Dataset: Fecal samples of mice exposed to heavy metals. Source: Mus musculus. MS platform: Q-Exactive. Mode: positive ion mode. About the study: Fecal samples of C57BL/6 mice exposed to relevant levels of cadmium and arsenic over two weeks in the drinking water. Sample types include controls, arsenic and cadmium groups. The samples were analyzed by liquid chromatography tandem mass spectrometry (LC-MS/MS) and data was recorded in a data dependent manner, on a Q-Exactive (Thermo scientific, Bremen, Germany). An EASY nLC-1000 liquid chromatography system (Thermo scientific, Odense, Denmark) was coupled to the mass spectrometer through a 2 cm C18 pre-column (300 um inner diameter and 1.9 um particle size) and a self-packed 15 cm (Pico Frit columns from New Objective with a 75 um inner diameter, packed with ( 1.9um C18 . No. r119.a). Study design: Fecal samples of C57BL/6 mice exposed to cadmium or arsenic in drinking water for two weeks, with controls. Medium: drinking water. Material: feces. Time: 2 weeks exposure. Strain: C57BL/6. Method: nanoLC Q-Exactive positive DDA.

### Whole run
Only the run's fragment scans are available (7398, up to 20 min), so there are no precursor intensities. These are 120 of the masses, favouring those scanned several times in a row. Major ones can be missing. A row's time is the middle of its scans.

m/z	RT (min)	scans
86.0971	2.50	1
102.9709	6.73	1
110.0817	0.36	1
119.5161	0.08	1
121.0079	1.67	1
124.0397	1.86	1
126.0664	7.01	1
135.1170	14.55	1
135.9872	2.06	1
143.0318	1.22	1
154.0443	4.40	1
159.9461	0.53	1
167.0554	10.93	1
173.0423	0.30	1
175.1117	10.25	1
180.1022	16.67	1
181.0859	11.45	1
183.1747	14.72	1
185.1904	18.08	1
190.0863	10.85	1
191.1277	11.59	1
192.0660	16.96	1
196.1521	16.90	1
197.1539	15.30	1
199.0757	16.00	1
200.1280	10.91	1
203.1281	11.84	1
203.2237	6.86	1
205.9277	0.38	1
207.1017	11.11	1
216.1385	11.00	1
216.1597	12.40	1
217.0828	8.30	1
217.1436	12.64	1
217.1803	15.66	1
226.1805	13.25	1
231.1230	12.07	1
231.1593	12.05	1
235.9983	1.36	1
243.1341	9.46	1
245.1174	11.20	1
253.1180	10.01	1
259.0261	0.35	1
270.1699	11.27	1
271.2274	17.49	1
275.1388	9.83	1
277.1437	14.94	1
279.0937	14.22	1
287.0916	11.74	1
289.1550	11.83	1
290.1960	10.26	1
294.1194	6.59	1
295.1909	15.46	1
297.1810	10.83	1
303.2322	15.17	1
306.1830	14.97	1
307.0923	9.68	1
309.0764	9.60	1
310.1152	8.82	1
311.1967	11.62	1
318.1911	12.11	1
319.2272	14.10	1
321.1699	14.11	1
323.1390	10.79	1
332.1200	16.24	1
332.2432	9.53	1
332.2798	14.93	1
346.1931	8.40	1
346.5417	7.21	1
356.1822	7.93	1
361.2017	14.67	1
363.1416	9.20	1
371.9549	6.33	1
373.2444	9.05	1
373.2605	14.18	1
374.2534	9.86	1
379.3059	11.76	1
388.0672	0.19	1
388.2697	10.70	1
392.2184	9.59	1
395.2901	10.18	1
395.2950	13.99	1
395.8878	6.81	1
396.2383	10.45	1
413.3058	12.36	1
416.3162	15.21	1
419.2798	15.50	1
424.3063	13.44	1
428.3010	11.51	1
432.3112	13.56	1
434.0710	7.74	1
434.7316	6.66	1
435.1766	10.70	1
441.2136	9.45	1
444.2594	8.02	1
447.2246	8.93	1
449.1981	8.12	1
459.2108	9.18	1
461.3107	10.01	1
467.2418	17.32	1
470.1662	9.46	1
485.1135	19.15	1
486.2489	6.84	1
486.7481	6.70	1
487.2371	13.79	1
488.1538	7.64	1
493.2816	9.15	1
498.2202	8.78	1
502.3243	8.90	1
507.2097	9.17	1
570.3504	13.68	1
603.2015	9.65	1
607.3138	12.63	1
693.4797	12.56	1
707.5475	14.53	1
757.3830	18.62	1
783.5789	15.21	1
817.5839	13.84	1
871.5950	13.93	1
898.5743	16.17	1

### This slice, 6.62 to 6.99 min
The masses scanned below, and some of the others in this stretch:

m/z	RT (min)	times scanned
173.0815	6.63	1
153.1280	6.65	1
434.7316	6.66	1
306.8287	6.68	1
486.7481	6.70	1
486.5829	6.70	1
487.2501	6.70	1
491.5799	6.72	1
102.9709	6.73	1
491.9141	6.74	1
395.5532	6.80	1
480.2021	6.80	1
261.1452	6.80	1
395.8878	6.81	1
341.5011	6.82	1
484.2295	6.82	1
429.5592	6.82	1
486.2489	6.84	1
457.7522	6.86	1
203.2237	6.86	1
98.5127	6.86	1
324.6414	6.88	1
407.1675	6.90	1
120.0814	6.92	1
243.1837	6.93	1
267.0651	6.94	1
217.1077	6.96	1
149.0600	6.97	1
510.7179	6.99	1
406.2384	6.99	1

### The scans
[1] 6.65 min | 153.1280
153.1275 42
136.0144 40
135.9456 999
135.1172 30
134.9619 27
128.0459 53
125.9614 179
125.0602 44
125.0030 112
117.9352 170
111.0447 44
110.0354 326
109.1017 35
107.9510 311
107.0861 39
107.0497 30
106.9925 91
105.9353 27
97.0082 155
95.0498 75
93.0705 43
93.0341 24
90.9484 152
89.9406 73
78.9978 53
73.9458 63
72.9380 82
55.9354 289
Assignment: Best ion formula, uncertain: C10H17O+. A better scan would help confirm this. Much of the strong signal is not assigned to this ion.

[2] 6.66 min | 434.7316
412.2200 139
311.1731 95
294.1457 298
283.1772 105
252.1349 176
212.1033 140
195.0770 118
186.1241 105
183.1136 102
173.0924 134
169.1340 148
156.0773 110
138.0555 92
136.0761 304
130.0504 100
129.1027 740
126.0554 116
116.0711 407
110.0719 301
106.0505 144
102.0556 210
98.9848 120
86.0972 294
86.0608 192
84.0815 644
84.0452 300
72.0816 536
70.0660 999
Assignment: Small ions: 173.0924 C7H13N2O3+, 156.0773 C6H10N3O2+, 138.0555 C7H8NO2+, 130.0504 C5H8NO3+, 116.0711 C5H10NO2+, 110.0719 C5H8N3+, 106.0505 C3H8NO3+, 102.0556 C4H8NO2+, 86.0972 C5H12N+, 86.0608 C4H8NO+, 84.0815 C5H10N+, 84.0452 C4H6NO+, 72.0816 C4H10N+, 70.0660 C4H8N+. Often a marker: 110.0719 (histidine immonium), 86.0972 (leucine or isoleucine immonium), 84.0815 (lysine or pipecolate immonium); isomers are possible.

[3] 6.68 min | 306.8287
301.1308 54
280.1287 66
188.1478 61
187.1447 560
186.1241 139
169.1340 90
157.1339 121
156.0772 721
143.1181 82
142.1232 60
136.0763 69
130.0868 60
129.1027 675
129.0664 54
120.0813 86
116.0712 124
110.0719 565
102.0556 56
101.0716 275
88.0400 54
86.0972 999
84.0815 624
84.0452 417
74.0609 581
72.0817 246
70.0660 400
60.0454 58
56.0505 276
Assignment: Small ions: 102.0556 C4H8NO2+, 101.0716 C4H9N2O+, 88.0400 C3H6NO2+, 86.0972 C5H12N+, 84.0815 C5H10N+, 84.0452 C4H6NO+, 74.0609 C3H8NO+, 72.0817 C4H10N+, 70.0660 C4H8N+, 60.0454 C2H6NO+, 56.0505 C3H6N+. Often a marker: 86.0972 (leucine or isoleucine immonium), 84.0815 (lysine or pipecolate immonium), 84.0452 (glutamate or glutamine fragment); isomers are possible.

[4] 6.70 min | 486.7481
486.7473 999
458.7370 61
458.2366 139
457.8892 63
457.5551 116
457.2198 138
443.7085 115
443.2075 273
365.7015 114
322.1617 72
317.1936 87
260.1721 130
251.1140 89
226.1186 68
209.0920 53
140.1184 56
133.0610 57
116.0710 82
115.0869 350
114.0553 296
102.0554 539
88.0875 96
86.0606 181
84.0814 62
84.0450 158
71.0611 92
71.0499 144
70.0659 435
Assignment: Small ions: 140.1184 C7H14N3+, 116.0710 C5H10NO2+, 115.0869 C5H11N2O+, 114.0553 C5H8NO2+, 102.0554 C4H8NO2+, 88.0875 C3H10N3+, 86.0606 C4H8NO+, 84.0814 C5H10N+, 84.0450 C4H6NO+, 71.0611 C3H7N2+, 71.0499 C4H7O+, 70.0659 C4H8N+. Often a marker: 84.0450 (glutamate or glutamine fragment), 70.0659 (proline immonium); isomers are possible.

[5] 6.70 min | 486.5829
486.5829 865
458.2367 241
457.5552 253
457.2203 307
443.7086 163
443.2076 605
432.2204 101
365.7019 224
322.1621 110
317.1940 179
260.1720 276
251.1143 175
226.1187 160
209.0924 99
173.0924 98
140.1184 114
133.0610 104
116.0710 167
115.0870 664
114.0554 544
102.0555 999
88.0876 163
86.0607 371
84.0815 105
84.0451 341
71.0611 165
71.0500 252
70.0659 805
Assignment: Small ions: 173.0924 C7H13N2O3+, 140.1184 C7H14N3+, 116.0710 C5H10NO2+, 115.0870 C5H11N2O+, 114.0554 C5H8NO2+, 102.0555 C4H8NO2+, 88.0876 C3H10N3+, 86.0607 C4H8NO+, 84.0815 C5H10N+, 84.0451 C4H6NO+, 71.0611 C3H7N2+, 71.0500 C4H7O+, 70.0659 C4H8N+. Often a marker: 84.0451 (glutamate or glutamine fragment), 70.0659 (proline immonium); isomers are possible.

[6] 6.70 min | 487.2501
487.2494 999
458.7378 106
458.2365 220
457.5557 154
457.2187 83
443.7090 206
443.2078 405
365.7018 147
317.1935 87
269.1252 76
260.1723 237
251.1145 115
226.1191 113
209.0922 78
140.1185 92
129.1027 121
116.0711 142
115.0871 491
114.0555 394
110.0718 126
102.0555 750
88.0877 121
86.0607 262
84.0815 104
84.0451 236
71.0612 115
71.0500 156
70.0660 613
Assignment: Small ions: 140.1185 C7H14N3+, 116.0711 C5H10NO2+, 115.0871 C5H11N2O+, 114.0555 C5H8NO2+, 110.0718 C5H8N3+, 102.0555 C4H8NO2+, 88.0877 C3H10N3+, 86.0607 C4H8NO+, 84.0815 C5H10N+, 84.0451 C4H6NO+, 71.0612 C3H7N2+, 71.0500 C4H7O+, 70.0660 C4H8N+. Often a marker: 110.0718 (histidine immonium), 84.0451 (glutamate or glutamine fragment), 70.0660 (proline immonium); isomers are possible.

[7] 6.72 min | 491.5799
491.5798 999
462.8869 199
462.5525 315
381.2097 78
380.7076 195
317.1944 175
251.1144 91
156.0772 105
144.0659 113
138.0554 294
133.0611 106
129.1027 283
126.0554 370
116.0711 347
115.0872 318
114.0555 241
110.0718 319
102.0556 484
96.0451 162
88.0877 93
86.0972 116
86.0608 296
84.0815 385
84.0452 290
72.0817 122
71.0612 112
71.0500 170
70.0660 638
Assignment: Small ions: 156.0772 C6H10N3O2+, 144.0659 C6H10NO3+, 116.0711 C5H10NO2+, 115.0872 C5H11N2O+, 114.0555 C5H8NO2+, 110.0718 C5H8N3+, 102.0556 C4H8NO2+, 96.0451 C5H6NO+, 88.0877 C3H10N3+, 86.0972 C5H12N+, 86.0608 C4H8NO+, 84.0815 C5H10N+, 84.0452 C4H6NO+, 72.0817 C4H10N+, 71.0612 C3H7N2+, 71.0500 C4H7O+, 70.0660 C4H8N+. Often a marker: 110.0718 (histidine immonium), 86.0972 (leucine or isoleucine immonium), 84.0815 (lysine or pipecolate immonium); isomers are possible.

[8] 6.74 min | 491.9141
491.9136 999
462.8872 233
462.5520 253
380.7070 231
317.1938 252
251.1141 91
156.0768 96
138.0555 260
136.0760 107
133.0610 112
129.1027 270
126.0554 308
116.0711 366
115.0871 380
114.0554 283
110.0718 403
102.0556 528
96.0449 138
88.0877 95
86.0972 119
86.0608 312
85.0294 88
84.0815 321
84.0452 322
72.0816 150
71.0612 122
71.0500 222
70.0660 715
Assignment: Small ions: 156.0768 C6H10N3O2+, 116.0711 C5H10NO2+, 115.0871 C5H11N2O+, 114.0554 C5H8NO2+, 110.0718 C5H8N3+, 102.0556 C4H8NO2+, 96.0449 C5H6NO+, 88.0877 C3H10N3+, 86.0972 C5H12N+, 86.0608 C4H8NO+, 85.0294 C4H5O2+, 84.0815 C5H10N+, 84.0452 C4H6NO+, 72.0816 C4H10N+, 71.0612 C3H7N2+, 71.0500 C4H7O+, 70.0660 C4H8N+. Often a marker: 110.0718 (histidine immonium), 86.0972 (leucine or isoleucine immonium), 84.0815 (lysine or pipecolate immonium); isomers are possible.

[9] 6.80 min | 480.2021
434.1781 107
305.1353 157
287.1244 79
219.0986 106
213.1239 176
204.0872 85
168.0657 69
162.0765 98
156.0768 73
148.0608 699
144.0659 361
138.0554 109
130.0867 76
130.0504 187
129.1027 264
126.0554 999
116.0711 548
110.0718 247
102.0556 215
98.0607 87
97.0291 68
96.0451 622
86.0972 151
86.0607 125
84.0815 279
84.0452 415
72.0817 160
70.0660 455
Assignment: Ranked ion formulas (unconfirmed): C19H34N3O9S+, score 0.13. Small ions: 156.0768 C6H10N3O2+, 144.0659 C6H10NO3+, 130.0504 C5H8NO3+, 116.0711 C5H10NO2+, 110.0718 C5H8N3+, 102.0556 C4H8NO2+, 98.0607 C5H8NO+, 97.0291 C5H5O2+, 96.0451 C5H6NO+, 86.0972 C5H12N+, 86.0607 C4H8NO+, 84.0815 C5H10N+, 84.0452 C4H6NO+, 72.0817 C4H10N+, 70.0660 C4H8N+. Often a marker: 110.0718 (histidine immonium), 86.0972 (leucine or isoleucine immonium), 84.0815 (lysine or pipecolate immonium); isomers are possible.

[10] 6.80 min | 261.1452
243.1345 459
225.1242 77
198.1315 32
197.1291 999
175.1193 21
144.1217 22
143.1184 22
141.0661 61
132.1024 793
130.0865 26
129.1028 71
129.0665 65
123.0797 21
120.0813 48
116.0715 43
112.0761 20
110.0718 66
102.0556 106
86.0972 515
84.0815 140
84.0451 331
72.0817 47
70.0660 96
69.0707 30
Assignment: Ion C11H21N2O5+, likely [M+H]+ of C11H20N2O5; structure open.
Assigned peaks:
- 70.0660 C4H8N+ (loss of C7H13NO5)
- 72.0817 C4H10N+ (loss of C7H11NO5)
- 84.0451 C4H6NO+ (loss of C7H15NO4)
- 84.0815 C5H10N+ (loss of C6H11NO5)
- 86.0972 C5H12N+ (loss of C6H9NO5)
- 102.0556 C4H8NO2+ (loss of C7H13NO3)
- 116.0715 C5H10NO2+ (loss of C6H11NO3)
- 120.0813 C8H10N+
- 129.0665 C5H9N2O2+ (loss of C6H12O3)
- 129.1028 C6H13N2O+ (loss of C5H8O4)
- 132.1024 C6H14NO2+ (loss of C5H7NO3)
- 141.0661 C6H9N2O2+ (loss of C5H12O3)
- 197.1291 C10H17N2O2+ (loss of CH2O2 + H2O)
- 225.1242 C11H17N2O3+ (loss of 2 H2O)
- 243.1345 C11H19N2O4+ (loss of H2O)
Chance of each structure for C11H20N2O5 [M+H]+:
- Glu-Leu, CC(C)CC(NC(=O)C(N)CCC(=O)O)C(=O)O 0.50
- glutamylisoleucine, CCC(C)C(NC(=O)C(N)CCC(=O)O)C(=O)O 0.04
- not listed 0.46

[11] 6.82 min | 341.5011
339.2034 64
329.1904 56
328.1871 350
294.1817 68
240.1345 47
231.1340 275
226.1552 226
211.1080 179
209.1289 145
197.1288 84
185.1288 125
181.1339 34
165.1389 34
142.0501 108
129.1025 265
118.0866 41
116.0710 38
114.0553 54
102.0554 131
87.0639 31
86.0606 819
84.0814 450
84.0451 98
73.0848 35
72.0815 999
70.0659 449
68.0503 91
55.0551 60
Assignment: Small ions: 114.0553 C5H8NO2+, 102.0554 C4H8NO2+, 86.0606 C4H8NO+, 84.0814 C5H10N+, 84.0451 C4H6NO+, 72.0815 C4H10N+, 70.0659 C4H8N+, 68.0503 C4H6N+, 55.0551 C4H7+. Often a marker: 84.0814 (lysine or pipecolate immonium), 70.0659 (proline immonium); isomers are possible.

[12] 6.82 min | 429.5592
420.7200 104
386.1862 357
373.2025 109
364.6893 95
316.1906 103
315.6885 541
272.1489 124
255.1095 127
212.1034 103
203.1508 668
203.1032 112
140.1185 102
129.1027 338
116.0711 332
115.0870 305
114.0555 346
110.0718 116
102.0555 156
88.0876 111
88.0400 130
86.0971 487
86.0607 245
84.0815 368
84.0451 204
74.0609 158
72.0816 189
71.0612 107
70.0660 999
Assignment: Small ions: 140.1185 C7H14N3+, 116.0711 C5H10NO2+, 115.0870 C5H11N2O+, 114.0555 C5H8NO2+, 110.0718 C5H8N3+, 102.0555 C4H8NO2+, 88.0876 C3H10N3+, 88.0400 C3H6NO2+, 86.0971 C5H12N+, 86.0607 C4H8NO+, 84.0815 C5H10N+, 84.0451 C4H6NO+, 74.0609 C3H8NO+, 72.0816 C4H10N+, 71.0612 C3H7N2+, 70.0660 C4H8N+. Often a marker: 86.0971 (leucine or isoleucine immonium), 84.0815 (lysine or pipecolate immonium), 84.0451 (glutamate or glutamine fragment); isomers are possible.

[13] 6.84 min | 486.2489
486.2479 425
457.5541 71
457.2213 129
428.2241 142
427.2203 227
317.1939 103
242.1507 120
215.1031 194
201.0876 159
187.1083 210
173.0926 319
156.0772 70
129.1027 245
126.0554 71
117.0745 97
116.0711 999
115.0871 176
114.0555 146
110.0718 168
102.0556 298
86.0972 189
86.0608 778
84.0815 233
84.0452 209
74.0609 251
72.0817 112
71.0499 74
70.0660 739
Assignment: Small ions: 173.0926 C7H13N2O3+, 156.0772 C6H10N3O2+, 116.0711 C5H10NO2+, 115.0871 C5H11N2O+, 114.0555 C5H8NO2+, 110.0718 C5H8N3+, 102.0556 C4H8NO2+, 86.0972 C5H12N+, 86.0608 C4H8NO+, 84.0815 C5H10N+, 84.0452 C4H6NO+, 74.0609 C3H8NO+, 72.0817 C4H10N+, 71.0499 C4H7O+, 70.0660 C4H8N+. Often a marker: 110.0718 (histidine immonium), 86.0972 (leucine or isoleucine immonium), 84.0815 (lysine or pipecolate immonium); isomers are possible.

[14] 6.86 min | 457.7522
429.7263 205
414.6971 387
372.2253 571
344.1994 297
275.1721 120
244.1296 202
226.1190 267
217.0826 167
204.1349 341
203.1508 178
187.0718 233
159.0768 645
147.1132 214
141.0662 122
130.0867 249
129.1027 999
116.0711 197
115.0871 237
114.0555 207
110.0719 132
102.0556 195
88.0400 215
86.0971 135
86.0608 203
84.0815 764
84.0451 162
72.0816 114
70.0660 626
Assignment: Small ions: 159.0768 C6H11N2O3+, 147.1132 C6H15N2O2+, 141.0662 C6H9N2O2+, 116.0711 C5H10NO2+, 115.0871 C5H11N2O+, 114.0555 C5H8NO2+, 102.0556 C4H8NO2+, 88.0400 C3H6NO2+, 86.0971 C5H12N+, 86.0608 C4H8NO+, 84.0815 C5H10N+, 84.0451 C4H6NO+, 72.0816 C4H10N+, 70.0660 C4H8N+. Often a marker: 84.0815 (lysine or pipecolate immonium), 84.0451 (glutamate or glutamine fragment), 70.0660 (proline immonium); isomers are possible.

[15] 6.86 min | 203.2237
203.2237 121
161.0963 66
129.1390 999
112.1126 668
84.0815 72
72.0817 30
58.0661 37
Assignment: Putatively Spermine (C10H26N4, [M+H]+): C(CN)CNCCCCNCCCN Stereochemistry is not determined.
Assigned peaks:
- 58.0661 C3H8N+ (loss of C7H19N3)
- 72.0817 C4H10N+ (loss of C6H17N3)
- 84.0815 C5H10N+
- 129.1390 C7H17N2+ (piece *CCCCNCCCN)
- 203.2237 precursor

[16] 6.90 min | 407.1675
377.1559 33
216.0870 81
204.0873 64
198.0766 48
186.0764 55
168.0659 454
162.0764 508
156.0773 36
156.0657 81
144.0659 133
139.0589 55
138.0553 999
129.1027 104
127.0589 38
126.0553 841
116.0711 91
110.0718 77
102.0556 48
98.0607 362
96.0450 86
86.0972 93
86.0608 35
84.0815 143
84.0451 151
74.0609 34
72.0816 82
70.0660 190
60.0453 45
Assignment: Best ion formula, uncertain: C16H27N2O10+.
Assigned peaks:
- 60.0453 C2H6NO+
- 70.0660 C4H8N+
- 72.0816 C4H10N+
- 84.0451 C4H6NO+
- 84.0815 C5H10N+
- 86.0972 C5H12N+
- 96.0450 C5H6NO+
- 98.0607 C5H8NO+
- 102.0556 C4H8NO2+
- 116.0711 C5H10NO2+
- 126.0553 C6H8NO2+
- 129.1027 C6H13N2O+
- 138.0553 C7H8NO2+
- 144.0659 C6H10NO3+
- 156.0657 C7H10NO3+
- 162.0764 C6H12NO4+
- 168.0659 C8H10NO3+
- 186.0764 C8H12NO4+
- 198.0766 C9H12NO4+
- 204.0873 C8H14NO5+
- 216.0870 C9H14NO5+ (loss of C7H13NO5)

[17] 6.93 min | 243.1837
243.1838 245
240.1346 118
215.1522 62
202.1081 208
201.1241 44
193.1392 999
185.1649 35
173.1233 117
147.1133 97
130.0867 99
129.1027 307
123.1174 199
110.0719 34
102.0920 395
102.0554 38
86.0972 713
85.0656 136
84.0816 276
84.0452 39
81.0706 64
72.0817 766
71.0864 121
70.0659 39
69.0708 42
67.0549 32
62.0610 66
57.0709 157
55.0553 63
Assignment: Small ions: 147.1133 C6H15N2O2+, 129.1027 C6H13N2O+, 123.1174 C9H15+, 102.0920 C5H12NO+, 86.0972 C5H12N+, 84.0816 C5H10N+, 81.0706 C6H9+, 72.0817 C4H10N+, 71.0864 C5H11+, 62.0610 C2H8NO+, 57.0709 C4H9+. Often a marker: 86.0972 (leucine or isoleucine immonium), 84.0816 (lysine or pipecolate immonium); isomers are possible.

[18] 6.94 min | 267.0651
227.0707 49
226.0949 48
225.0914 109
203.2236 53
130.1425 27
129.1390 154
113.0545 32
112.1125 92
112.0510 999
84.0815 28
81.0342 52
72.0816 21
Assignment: Ranked ion formulas (unconfirmed): C11H12ClN4O2+, score 0.22. Small ions: 112.1125 C7H14N+, 112.0510 C4H6N3O+, 81.0342 C5H5O+.

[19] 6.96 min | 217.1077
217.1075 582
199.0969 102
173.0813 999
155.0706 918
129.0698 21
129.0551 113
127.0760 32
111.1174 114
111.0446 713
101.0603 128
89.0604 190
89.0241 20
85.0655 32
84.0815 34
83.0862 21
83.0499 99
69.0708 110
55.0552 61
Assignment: Composition C10H17O5+; not identified further.
Assigned peaks:
- 55.0552 C4H7+ (loss of C6H10O5)
- 69.0708 C5H9+ (loss of C5H8O5)
- 83.0499 C5H7O+ (loss of C5H10O4)
- 89.0604 C4H9O2+ (loss of C6H8O3)
- 101.0603 C5H9O2+ (loss of C5H8O3)
- 111.0446 C6H7O2+ (loss of C4H10O3)
- 111.1174 C8H15+ (loss of C2H2O5)
- 129.0551 C6H9O3+ (loss of C4H8O2)
- 155.0706 C8H11O3+ (loss of C2H6O2)
- 173.0813 C8H13O4+ (loss of C2H4O)
- 199.0969 C10H15O4+ (loss of H2O)
- 217.1075 precursor

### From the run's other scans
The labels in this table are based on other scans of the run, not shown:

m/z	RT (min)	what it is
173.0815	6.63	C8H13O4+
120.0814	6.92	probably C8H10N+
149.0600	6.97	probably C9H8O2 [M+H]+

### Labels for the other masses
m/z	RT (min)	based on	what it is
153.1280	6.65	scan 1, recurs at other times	tentatively C10H17O+ (the spectrum may be mixed) (perhaps background, or a peak's tail)
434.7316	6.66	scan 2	not assigned
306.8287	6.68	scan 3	not assigned
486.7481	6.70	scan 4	not assigned
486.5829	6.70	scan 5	not assigned
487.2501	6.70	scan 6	not assigned
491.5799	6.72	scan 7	not assigned
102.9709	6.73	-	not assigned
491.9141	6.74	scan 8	not assigned
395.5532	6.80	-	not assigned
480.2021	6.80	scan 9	not assigned
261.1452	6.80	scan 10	probably C11H20N2O5 [M+H]+
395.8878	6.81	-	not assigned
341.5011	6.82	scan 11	not assigned
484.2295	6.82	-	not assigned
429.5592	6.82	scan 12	not assigned
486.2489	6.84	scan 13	not assigned
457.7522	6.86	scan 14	not assigned
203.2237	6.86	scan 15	putatively Spermine, C10H26N4 [M+H]+
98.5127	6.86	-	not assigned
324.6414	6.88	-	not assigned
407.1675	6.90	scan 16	tentatively C16H27N2O10+
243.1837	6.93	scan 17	not assigned
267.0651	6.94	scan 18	not assigned
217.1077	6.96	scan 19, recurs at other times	C10H17O5+ (perhaps background, or a peak's tail)
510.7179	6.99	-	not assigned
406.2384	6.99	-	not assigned